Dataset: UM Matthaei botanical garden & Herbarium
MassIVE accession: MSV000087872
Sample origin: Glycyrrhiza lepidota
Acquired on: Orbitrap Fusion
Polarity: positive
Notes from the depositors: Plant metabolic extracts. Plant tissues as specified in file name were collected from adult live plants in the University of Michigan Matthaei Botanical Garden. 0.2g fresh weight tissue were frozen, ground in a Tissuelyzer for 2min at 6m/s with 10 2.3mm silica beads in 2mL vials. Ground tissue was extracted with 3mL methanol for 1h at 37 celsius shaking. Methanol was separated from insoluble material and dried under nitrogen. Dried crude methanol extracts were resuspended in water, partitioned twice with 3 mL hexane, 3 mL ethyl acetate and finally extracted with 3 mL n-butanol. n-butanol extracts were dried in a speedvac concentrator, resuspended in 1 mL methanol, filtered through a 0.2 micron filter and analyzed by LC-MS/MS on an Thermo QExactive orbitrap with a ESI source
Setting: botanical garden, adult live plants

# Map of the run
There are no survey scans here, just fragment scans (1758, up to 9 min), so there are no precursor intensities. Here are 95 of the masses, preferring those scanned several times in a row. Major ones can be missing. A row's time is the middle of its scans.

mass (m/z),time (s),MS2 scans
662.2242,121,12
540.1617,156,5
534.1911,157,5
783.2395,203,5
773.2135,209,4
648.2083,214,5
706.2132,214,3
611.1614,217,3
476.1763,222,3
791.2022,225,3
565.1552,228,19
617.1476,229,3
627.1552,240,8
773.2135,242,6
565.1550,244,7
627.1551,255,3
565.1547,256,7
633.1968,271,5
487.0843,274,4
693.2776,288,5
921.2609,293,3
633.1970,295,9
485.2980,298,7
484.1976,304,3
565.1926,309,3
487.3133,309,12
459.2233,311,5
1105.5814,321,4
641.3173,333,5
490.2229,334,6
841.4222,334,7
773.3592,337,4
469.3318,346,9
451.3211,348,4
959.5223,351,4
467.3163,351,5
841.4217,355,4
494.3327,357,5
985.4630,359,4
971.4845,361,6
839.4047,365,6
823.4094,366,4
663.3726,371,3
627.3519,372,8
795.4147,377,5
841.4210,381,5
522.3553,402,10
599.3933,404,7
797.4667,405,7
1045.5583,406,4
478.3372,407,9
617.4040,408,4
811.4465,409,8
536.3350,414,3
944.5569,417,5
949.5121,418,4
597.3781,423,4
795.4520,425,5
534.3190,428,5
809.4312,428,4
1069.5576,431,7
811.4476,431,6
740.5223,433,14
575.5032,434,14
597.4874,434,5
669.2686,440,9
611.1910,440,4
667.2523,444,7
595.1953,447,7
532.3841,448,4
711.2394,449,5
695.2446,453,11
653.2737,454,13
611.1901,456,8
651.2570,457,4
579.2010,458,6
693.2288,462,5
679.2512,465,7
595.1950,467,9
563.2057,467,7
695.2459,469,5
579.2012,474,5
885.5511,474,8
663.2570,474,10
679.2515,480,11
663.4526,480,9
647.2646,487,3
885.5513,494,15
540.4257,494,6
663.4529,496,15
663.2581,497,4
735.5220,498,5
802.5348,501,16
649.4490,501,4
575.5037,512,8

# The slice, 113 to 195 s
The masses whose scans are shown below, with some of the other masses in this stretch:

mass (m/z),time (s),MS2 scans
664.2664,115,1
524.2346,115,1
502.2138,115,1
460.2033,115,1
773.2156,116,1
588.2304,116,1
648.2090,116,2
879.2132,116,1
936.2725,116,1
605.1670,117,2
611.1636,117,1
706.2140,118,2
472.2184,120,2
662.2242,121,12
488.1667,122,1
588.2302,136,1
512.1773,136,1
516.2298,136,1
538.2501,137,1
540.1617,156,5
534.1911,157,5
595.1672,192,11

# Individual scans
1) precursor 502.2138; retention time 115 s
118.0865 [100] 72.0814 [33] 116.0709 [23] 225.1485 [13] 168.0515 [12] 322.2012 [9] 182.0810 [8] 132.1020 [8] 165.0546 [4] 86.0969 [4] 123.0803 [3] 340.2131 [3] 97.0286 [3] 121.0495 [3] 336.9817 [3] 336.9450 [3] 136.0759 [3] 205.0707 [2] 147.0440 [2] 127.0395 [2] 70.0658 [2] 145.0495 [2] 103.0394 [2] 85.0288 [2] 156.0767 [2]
Tentative formulas, best first: C19H36NO14+, score 0.53. If C19H36NO14+: fragment formulas: 322.2012 C18H28NO4+, 225.1485 C13H21O3+, 182.0810 C9H12NO3+, 165.0546 C9H9O3+, 132.1020 C6H14NO2+, 118.0865 C5H12NO2+, 116.0709 C5H10NO2+, 72.0814 C4H10N+. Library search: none.

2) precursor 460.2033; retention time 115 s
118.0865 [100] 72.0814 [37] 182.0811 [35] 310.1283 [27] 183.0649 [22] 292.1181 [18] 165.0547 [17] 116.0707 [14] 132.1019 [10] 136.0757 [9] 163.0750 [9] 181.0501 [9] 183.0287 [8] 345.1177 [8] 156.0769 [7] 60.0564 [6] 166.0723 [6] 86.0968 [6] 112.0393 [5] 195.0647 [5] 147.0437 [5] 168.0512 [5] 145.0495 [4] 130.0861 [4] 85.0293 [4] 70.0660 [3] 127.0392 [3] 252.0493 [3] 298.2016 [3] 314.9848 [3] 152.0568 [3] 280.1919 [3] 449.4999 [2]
By mass alone: 118.0865 C5H12NO2+, 116.0707 C5H10NO2+, 112.0393 C5H6NO2+, 86.0968 C5H12N+, 72.0814 C4H10N+. No confident formula. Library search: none.

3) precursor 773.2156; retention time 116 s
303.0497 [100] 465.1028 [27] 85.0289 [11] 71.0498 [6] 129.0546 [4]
C33H41O21+; most likely C33H40O21 as [M+H]+. No structure assigned. Class: Flavonoids.
Assigned peaks: 465.1028 C21H21O12+; 303.0497 C15H11O7+; 85.0289 C4H5O2+; 71.0498 C4H7O+
Possible structures for C33H40O21 [M+H]+ (probability): CC1OC(OC2C(Oc3c(-c4ccc(O)c(O)c4)oc4cc(OC5OC(CO)C(O)C(O)C5O)cc(O)c4c3=O)OC(CO)C(O)C2O)C(O)C(O)C1O: 8%; CC1OC(OCC2OC(Oc3c(-c4ccc(O)cc4)oc4cc(O)c(OC5OC(CO)C(O)C(O)C5O)c(O)c4c3=O)C(O)C(O)C2O)C(O)C(O)C1O: 4%; CC1OC(OCC2OC(Oc3cc(O)c4c(=O)c(OC5OC(CO)C(O)C(O)C5O)c(-c5ccc(O)c(O)c5)oc4c3)C(O)C(O)C2O)C(O)C(O)C1O: 3%; not listed: 85%

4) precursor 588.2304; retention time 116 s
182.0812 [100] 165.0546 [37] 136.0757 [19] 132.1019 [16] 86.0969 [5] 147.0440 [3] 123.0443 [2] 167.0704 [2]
By mass alone: 86.0969 C5H12N+. Tentative formulas, best first: C26H38NO14+, score 0.23. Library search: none.

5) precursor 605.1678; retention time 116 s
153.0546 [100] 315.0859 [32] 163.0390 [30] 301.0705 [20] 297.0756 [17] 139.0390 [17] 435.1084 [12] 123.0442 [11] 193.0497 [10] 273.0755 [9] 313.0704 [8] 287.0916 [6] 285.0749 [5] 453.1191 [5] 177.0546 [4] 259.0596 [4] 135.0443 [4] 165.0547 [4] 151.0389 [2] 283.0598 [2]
C32H29O12+; most likely C32H28O12 as [M+H]+. No structure assigned.
Assigned peaks: 453.1191 C24H21O9+; 435.1084 C24H19O8+; 315.0859 C17H15O6+; 313.0704 C17H13O6+; 301.0705 C16H13O6+; 297.0756 C17H13O5+; 287.0916 C16H15O5+; 285.0749 C16H13O5+; 273.0755 C15H13O5+; 259.0596 C14H11O5+; 193.0497 C10H9O4+; 177.0546 C10H9O3+; 163.0390 C9H7O3+; 153.0546 C8H9O3+; 139.0390 C7H7O3+; 123.0442 C7H7O2+

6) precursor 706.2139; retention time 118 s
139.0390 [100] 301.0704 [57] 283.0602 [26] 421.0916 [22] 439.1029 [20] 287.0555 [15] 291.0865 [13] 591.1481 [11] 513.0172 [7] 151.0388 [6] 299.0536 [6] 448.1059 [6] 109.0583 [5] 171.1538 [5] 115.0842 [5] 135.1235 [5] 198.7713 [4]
Ion formula probably C36H36NO14+.
Assigned peaks: 591.1481 C31H27O12+; 448.1059 C17H22NO13+; 439.1029 C23H19O9+; 421.0916 C23H17O8+; 301.0704 C16H13O6+; 299.0536 C16H11O6+; 291.0865 C15H15O6+; 287.0555 C15H11O6+; 283.0602 C16H11O5+; 151.0388 C8H7O3+; 139.0390 C7H7O3+

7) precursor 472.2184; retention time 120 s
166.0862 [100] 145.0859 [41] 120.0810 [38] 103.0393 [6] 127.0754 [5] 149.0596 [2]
By mass alone: 120.0810 C8H10N+, 103.0393 C4H7O3+. Commonly read as 120.0810 (phenylalanine immonium), though other structures fit. Tentative formulas, best first: C22H34NO10+, score 0.43; C23H38NO5S2+, score 0.12. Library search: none.

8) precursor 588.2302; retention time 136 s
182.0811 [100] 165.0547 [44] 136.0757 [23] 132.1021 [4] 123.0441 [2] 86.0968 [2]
Tentative formulas, best first: C26H38NO14+, score 0.37. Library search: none.

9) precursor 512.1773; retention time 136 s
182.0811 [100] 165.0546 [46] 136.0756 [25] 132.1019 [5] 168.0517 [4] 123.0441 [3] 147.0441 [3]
Ion formula probably C23H30NO12+.
Assigned peaks: 182.0811 C9H12NO3+; 165.0546 C9H9O3+; 136.0756 C8H10NO+; 132.1019 C6H14NO2+
Possible structures for C23H29NO12 [M+H]+ (probability): COc1cc(OC)cc(C(=O)NC2C(OC(C)=O)C(COC(C)=O)OC(OC(C)=O)C2OC(C)=O)c1: 11%; not listed: 89%

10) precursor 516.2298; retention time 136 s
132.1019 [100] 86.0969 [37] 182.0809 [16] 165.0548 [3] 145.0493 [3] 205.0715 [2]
Ion formula probably C20H38NO14+.
Assigned peaks: 182.0809 C9H12NO3+; 132.1019 C6H14NO2+; 86.0969 C5H12N+

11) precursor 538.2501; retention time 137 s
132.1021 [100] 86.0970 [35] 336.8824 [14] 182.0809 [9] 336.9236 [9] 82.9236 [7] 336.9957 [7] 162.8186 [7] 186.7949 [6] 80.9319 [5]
Ion formula probably C23H40NO13+. A better scan would help confirm this.
Assigned peaks: 182.0809 C9H12NO3+; 132.1021 C6H14NO2+; 86.0970 C5H12N+

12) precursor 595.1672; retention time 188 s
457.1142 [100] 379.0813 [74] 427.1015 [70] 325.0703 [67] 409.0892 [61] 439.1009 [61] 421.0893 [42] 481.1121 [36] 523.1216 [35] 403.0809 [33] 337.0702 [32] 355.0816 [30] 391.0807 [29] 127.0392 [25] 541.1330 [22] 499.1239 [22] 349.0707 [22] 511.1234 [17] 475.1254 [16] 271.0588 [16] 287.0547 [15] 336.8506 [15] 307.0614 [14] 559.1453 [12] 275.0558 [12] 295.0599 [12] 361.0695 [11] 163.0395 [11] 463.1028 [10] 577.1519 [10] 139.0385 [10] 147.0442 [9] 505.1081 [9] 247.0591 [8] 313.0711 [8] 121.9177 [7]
Level 2: Vicenin 2 | C27H30O15 | [M+H]+ | O=c1cc(-c2ccc(O)cc2)oc2c(C3OC(CO)C(O)C(O)C3O)c(O)c(C3OC(CO)C(O)C(O)C3O)c(O)c12 The spectrum does not separate it from 5,7-dihydroxy-3-(4-hydroxyphenyl)-6,8-bis[3,4,5-trihydroxy-6-(hydroxymethyl)oxan-2-yl]chromen-4-one (O=c1c(-c2ccc(O)cc2)coc2c(C3OC(CO)C(O)C(O)C3O)c(O)c(C3OC(CO)C(O)C(O)C3O)c(O)c12). Belongs to Phenylpropanoids and polyketides > Flavonoids.
Assigned peaks: 559.1453 C27H27O13+ (2 H2O lost); 541.1330 C27H25O12+ (3 H2O lost); 523.1216 C27H23O11+; 511.1234 C26H23O11+; 499.1239 C25H23O11+; 481.1121 C25H21O10+; 463.1028 C25H19O9+; 457.1142 C23H21O10+; 427.1015 C22H19O9+; 355.0816 C19H15O7+; 337.0702 C19H13O6+; 325.0703 C18H13O6+; 313.0711 C17H13O6+; 307.0614 C18H11O5+; 295.0599 C17H11O5+; 287.0547 C15H11O6+

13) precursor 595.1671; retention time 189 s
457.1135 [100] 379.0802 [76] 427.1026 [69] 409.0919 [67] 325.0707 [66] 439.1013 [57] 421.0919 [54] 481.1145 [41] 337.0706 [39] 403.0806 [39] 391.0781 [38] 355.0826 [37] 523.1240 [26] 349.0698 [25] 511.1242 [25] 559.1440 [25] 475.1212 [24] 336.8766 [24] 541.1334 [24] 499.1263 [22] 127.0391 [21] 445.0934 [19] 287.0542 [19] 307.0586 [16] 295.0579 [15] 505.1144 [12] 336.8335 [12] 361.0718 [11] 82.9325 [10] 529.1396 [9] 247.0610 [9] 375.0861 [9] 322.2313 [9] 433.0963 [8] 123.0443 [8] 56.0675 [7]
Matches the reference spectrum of Vicenin 2. Formula C27H30O15, ion [M+H]+, structure O=c1cc(-c2ccc(O)cc2)oc2c(C3OC(CO)C(O)C(O)C3O)c(O)c(C3OC(CO)C(O)C(O)C3O)c(O)c12. Belongs to Phenylpropanoids and polyketides / Flavonoids.
Assigned peaks: 559.1440 C27H27O13+ (2 H2O lost); 541.1334 C27H25O12+ (3 H2O lost); 523.1240 C27H23O11+; 511.1242 C26H23O11+; 505.1144 C27H21O10+; 499.1263 C25H23O11+; 481.1145 C25H21O10+; 475.1212 C23H23O11+; 457.1135 C23H21O10+; 445.0934 C25H17O8+; 433.0963 C17H21O13+; 427.1026 C22H19O9+; 355.0826 C19H15O7+; 337.0706 C19H13O6+; 325.0707 C18H13O6+; 307.0586 C18H11O5+; 287.0542 C15H11O6+

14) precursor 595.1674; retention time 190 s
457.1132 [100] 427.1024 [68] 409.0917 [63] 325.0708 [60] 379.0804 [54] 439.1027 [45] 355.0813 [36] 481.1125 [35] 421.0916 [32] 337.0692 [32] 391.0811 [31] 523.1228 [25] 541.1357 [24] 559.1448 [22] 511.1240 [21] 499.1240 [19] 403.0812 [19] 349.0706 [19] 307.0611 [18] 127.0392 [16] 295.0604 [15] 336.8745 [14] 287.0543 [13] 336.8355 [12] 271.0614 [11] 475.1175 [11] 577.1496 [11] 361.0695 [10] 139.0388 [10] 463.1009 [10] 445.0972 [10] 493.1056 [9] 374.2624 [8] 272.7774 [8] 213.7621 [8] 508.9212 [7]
Vicenin 2, C27H30O15, [M+H]+, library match (level 2). SMILES O=c1cc(-c2ccc(O)cc2)oc2c(C3OC(CO)C(O)C(O)C3O)c(O)c(C3OC(CO)C(O)C(O)C3O)c(O)c12 Alternative with the same formula: 5,7-dihydroxy-3-(4-hydroxyphenyl)-6,8-bis[3,4,5-trihydroxy-6-(hydroxymethyl)oxan-2-yl]chromen-4-one (O=c1c(-c2ccc(O)cc2)coc2c(C3OC(CO)C(O)C(O)C3O)c(O)c(C3OC(CO)C(O)C(O)C3O)c(O)c12).
Assigned peaks: 559.1448 C27H27O13+ (2 H2O lost); 541.1357 C27H25O12+ (3 H2O lost); 523.1228 C27H23O11+; 511.1240 C26H23O11+; 499.1240 C25H23O11+; 481.1125 C25H21O10+; 463.1009 C25H19O9+; 457.1132 C23H21O10+; 445.0972 C18H21O13+; 427.1024 C22H19O9+; 355.0813 C19H15O7+; 337.0692 C19H13O6+; 325.0708 C18H13O6+; 307.0611 C18H11O5+; 295.0604 C17H11O5+; 287.0543 C15H11O6+

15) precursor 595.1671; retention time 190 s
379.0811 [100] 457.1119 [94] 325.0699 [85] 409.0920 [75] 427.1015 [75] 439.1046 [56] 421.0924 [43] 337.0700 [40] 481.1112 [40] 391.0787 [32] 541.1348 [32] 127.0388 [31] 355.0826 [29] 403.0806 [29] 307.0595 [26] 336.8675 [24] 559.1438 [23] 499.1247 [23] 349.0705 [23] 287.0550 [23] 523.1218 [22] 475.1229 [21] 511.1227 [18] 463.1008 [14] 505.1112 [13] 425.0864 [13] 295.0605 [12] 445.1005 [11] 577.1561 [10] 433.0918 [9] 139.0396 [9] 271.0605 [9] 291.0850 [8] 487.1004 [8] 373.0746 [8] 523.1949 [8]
Level 2: Vicenin 2 | C27H30O15 | [M+H]+ | O=c1cc(-c2ccc(O)cc2)oc2c(C3OC(CO)C(O)C(O)C3O)c(O)c(C3OC(CO)C(O)C(O)C3O)c(O)c12 A positional isomer or stereoisomer could give the same spectrum. Class: Phenylpropanoids and polyketides / Flavonoids.
Assigned peaks: 559.1438 C27H27O13+ (2 H2O lost); 541.1348 C27H25O12+ (3 H2O lost); 523.1218 C27H23O11+; 511.1227 C26H23O11+; 505.1112 C27H21O10+; 499.1247 C25H23O11+; 481.1112 C25H21O10+; 463.1008 C25H19O9+; 457.1119 C23H21O10+; 445.1005 C18H21O13+; 433.0918 C24H17O8+; 427.1015 C22H19O9+; 355.0826 C19H15O7+; 337.0700 C19H13O6+; 325.0699 C18H13O6+; 307.0595 C18H11O5+; 295.0605 C17H11O5+; 287.0550 C15H11O6+

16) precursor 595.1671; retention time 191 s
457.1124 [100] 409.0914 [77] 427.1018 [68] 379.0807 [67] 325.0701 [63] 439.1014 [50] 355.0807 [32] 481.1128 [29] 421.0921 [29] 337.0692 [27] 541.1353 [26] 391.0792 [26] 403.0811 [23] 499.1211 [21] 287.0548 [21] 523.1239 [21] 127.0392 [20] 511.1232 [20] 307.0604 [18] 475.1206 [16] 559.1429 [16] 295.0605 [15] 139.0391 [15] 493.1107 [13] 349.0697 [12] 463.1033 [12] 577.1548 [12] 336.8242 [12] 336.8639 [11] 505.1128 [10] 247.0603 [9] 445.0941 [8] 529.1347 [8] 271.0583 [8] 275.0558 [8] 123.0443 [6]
Putatively Vicenin 2 (C27H30O15, [M+H]+): O=c1cc(-c2ccc(O)cc2)oc2c(C3OC(CO)C(O)C(O)C3O)c(O)c(C3OC(CO)C(O)C(O)C3O)c(O)c12.
Assigned peaks: 559.1429 C27H27O13+ (2 H2O lost); 541.1353 C27H25O12+ (3 H2O lost); 523.1239 C27H23O11+; 511.1232 C26H23O11+; 505.1128 C27H21O10+; 499.1211 C25H23O11+; 493.1107 C26H21O10+; 481.1128 C25H21O10+; 475.1206 C23H23O11+; 463.1033 C25H19O9+; 457.1124 C23H21O10+; 445.0941 C25H17O8+; 427.1018 C22H19O9+; 355.0807 C19H15O7+; 337.0692 C19H13O6+; 325.0701 C18H13O6+; 307.0604 C18H11O5+; 295.0605 C17H11O5+; 287.0548 C15H11O6+

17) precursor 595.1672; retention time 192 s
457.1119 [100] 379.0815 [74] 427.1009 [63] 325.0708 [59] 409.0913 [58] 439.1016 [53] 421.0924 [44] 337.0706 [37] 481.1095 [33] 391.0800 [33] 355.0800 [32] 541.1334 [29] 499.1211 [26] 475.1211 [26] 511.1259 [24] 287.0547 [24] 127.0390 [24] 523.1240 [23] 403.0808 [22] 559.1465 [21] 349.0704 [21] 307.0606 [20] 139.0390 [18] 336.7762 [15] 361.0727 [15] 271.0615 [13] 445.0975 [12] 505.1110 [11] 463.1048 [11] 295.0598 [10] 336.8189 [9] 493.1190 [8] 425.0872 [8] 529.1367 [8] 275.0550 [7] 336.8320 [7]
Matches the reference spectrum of Vicenin 2. Formula C27H30O15, ion [M+H]+, structure c1(O)ccc(-c2cc(=O)c3c(O)c(C4OC(CO)C(O)C(O)C4O)c(O)c(C4OC(CO)C(O)C(O)C4O)c3o2)cc1. (Flavonoids).
Assigned peaks: 559.1465 C27H27O13+ (2 H2O lost); 541.1334 C27H25O12+ (3 H2O lost); 523.1240 C27H23O11+; 511.1259 C26H23O11+; 505.1110 C27H21O10+; 499.1211 C25H23O11+; 493.1190 C19H25O15+; 475.1211 C23H23O11+; 463.1048 C25H19O9+; 457.1119 C23H21O10+; 445.0975 C18H21O13+; 427.1009 C22H19O9+; 355.0800 C19H15O7+; 337.0706 C19H13O6+; 325.0708 C18H13O6+; 307.0606 C18H11O5+; 295.0598 C17H11O5+; 287.0547 C15H11O6+

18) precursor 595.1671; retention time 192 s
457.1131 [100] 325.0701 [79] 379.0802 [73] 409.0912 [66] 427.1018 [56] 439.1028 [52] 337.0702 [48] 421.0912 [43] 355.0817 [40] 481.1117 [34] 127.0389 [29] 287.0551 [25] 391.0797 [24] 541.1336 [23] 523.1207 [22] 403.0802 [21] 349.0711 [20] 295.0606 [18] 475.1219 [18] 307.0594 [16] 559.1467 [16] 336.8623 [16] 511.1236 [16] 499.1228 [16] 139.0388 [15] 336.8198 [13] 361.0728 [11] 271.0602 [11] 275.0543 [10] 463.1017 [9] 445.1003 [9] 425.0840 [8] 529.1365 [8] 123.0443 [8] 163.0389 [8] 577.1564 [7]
Level 2: Vicenin 2 | C27H30O15 | [M+H]+ | O=c1cc(-c2ccc(O)cc2)oc2c(C3OC(CO)C(O)C(O)C3O)c(O)c(C3OC(CO)C(O)C(O)C3O)c(O)c12.
Assigned peaks: 559.1467 C27H27O13+ (2 H2O lost); 541.1336 C27H25O12+ (3 H2O lost); 523.1207 C27H23O11+; 511.1236 C26H23O11+; 499.1228 C25H23O11+; 481.1117 C25H21O10+; 463.1017 C25H19O9+; 457.1131 C23H21O10+; 445.1003 C18H21O13+; 427.1018 C22H19O9+; 355.0817 C19H15O7+; 337.0702 C19H13O6+; 325.0701 C18H13O6+; 307.0594 C18H11O5+; 295.0606 C17H11O5+; 287.0551 C15H11O6+

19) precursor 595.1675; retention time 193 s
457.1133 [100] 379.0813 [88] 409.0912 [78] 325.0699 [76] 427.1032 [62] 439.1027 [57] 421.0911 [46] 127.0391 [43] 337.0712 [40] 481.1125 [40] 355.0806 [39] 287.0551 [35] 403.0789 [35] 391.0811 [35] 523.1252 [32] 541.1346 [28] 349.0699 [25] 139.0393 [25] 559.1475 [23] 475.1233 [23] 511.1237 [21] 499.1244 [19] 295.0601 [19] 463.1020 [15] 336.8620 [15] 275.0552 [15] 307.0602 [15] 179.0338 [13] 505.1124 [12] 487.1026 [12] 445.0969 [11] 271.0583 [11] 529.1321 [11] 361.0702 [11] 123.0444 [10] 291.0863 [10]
[M+H]+, C27H30O15, O=c1cc(-c2ccc(O)cc2)oc2c(C3OC(CO)C(O)C(O)C3O)c(O)c(C3OC(CO)C(O)C(O)C3O)c(O)c12, Vicenin 2 [level 2] Regioisomers cannot be ruled out by MS2. (Phenylpropanoids and polyketides / Flavonoids).
Assigned peaks: 559.1475 C27H27O13+ (2 H2O lost); 541.1346 C27H25O12+ (3 H2O lost); 523.1252 C27H23O11+; 511.1237 C26H23O11+; 505.1124 C27H21O10+; 499.1244 C25H23O11+; 481.1125 C25H21O10+; 463.1020 C25H19O9+; 457.1133 C23H21O10+; 445.0969 C18H21O13+; 427.1032 C22H19O9+; 355.0806 C19H15O7+; 337.0712 C19H13O6+; 325.0699 C18H13O6+; 307.0602 C18H11O5+; 295.0601 C17H11O5+; 287.0551 C15H11O6+

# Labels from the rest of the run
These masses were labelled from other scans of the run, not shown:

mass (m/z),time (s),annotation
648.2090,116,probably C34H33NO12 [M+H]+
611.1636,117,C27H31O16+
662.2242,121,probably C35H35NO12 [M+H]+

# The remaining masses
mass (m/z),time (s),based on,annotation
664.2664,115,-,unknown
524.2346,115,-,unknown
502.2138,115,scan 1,unknown
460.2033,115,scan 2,unknown
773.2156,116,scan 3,probably C33H40O21 [M+H]+
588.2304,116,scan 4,unknown
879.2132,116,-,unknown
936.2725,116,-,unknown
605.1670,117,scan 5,probably C32H28O12 [M+H]+
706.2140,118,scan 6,tentatively C36H36NO14+
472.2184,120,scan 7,unknown
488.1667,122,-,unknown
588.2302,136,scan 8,unknown
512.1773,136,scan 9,tentatively C23H30NO12+
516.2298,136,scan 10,tentatively C20H38NO14+
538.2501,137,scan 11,tentatively C23H40NO13+
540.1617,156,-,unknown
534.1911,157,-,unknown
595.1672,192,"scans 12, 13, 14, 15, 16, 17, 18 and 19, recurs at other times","putatively Vicenin 2 or an isomer, C27H30O15 [M+H]+ (perhaps background, or a peak's tail)"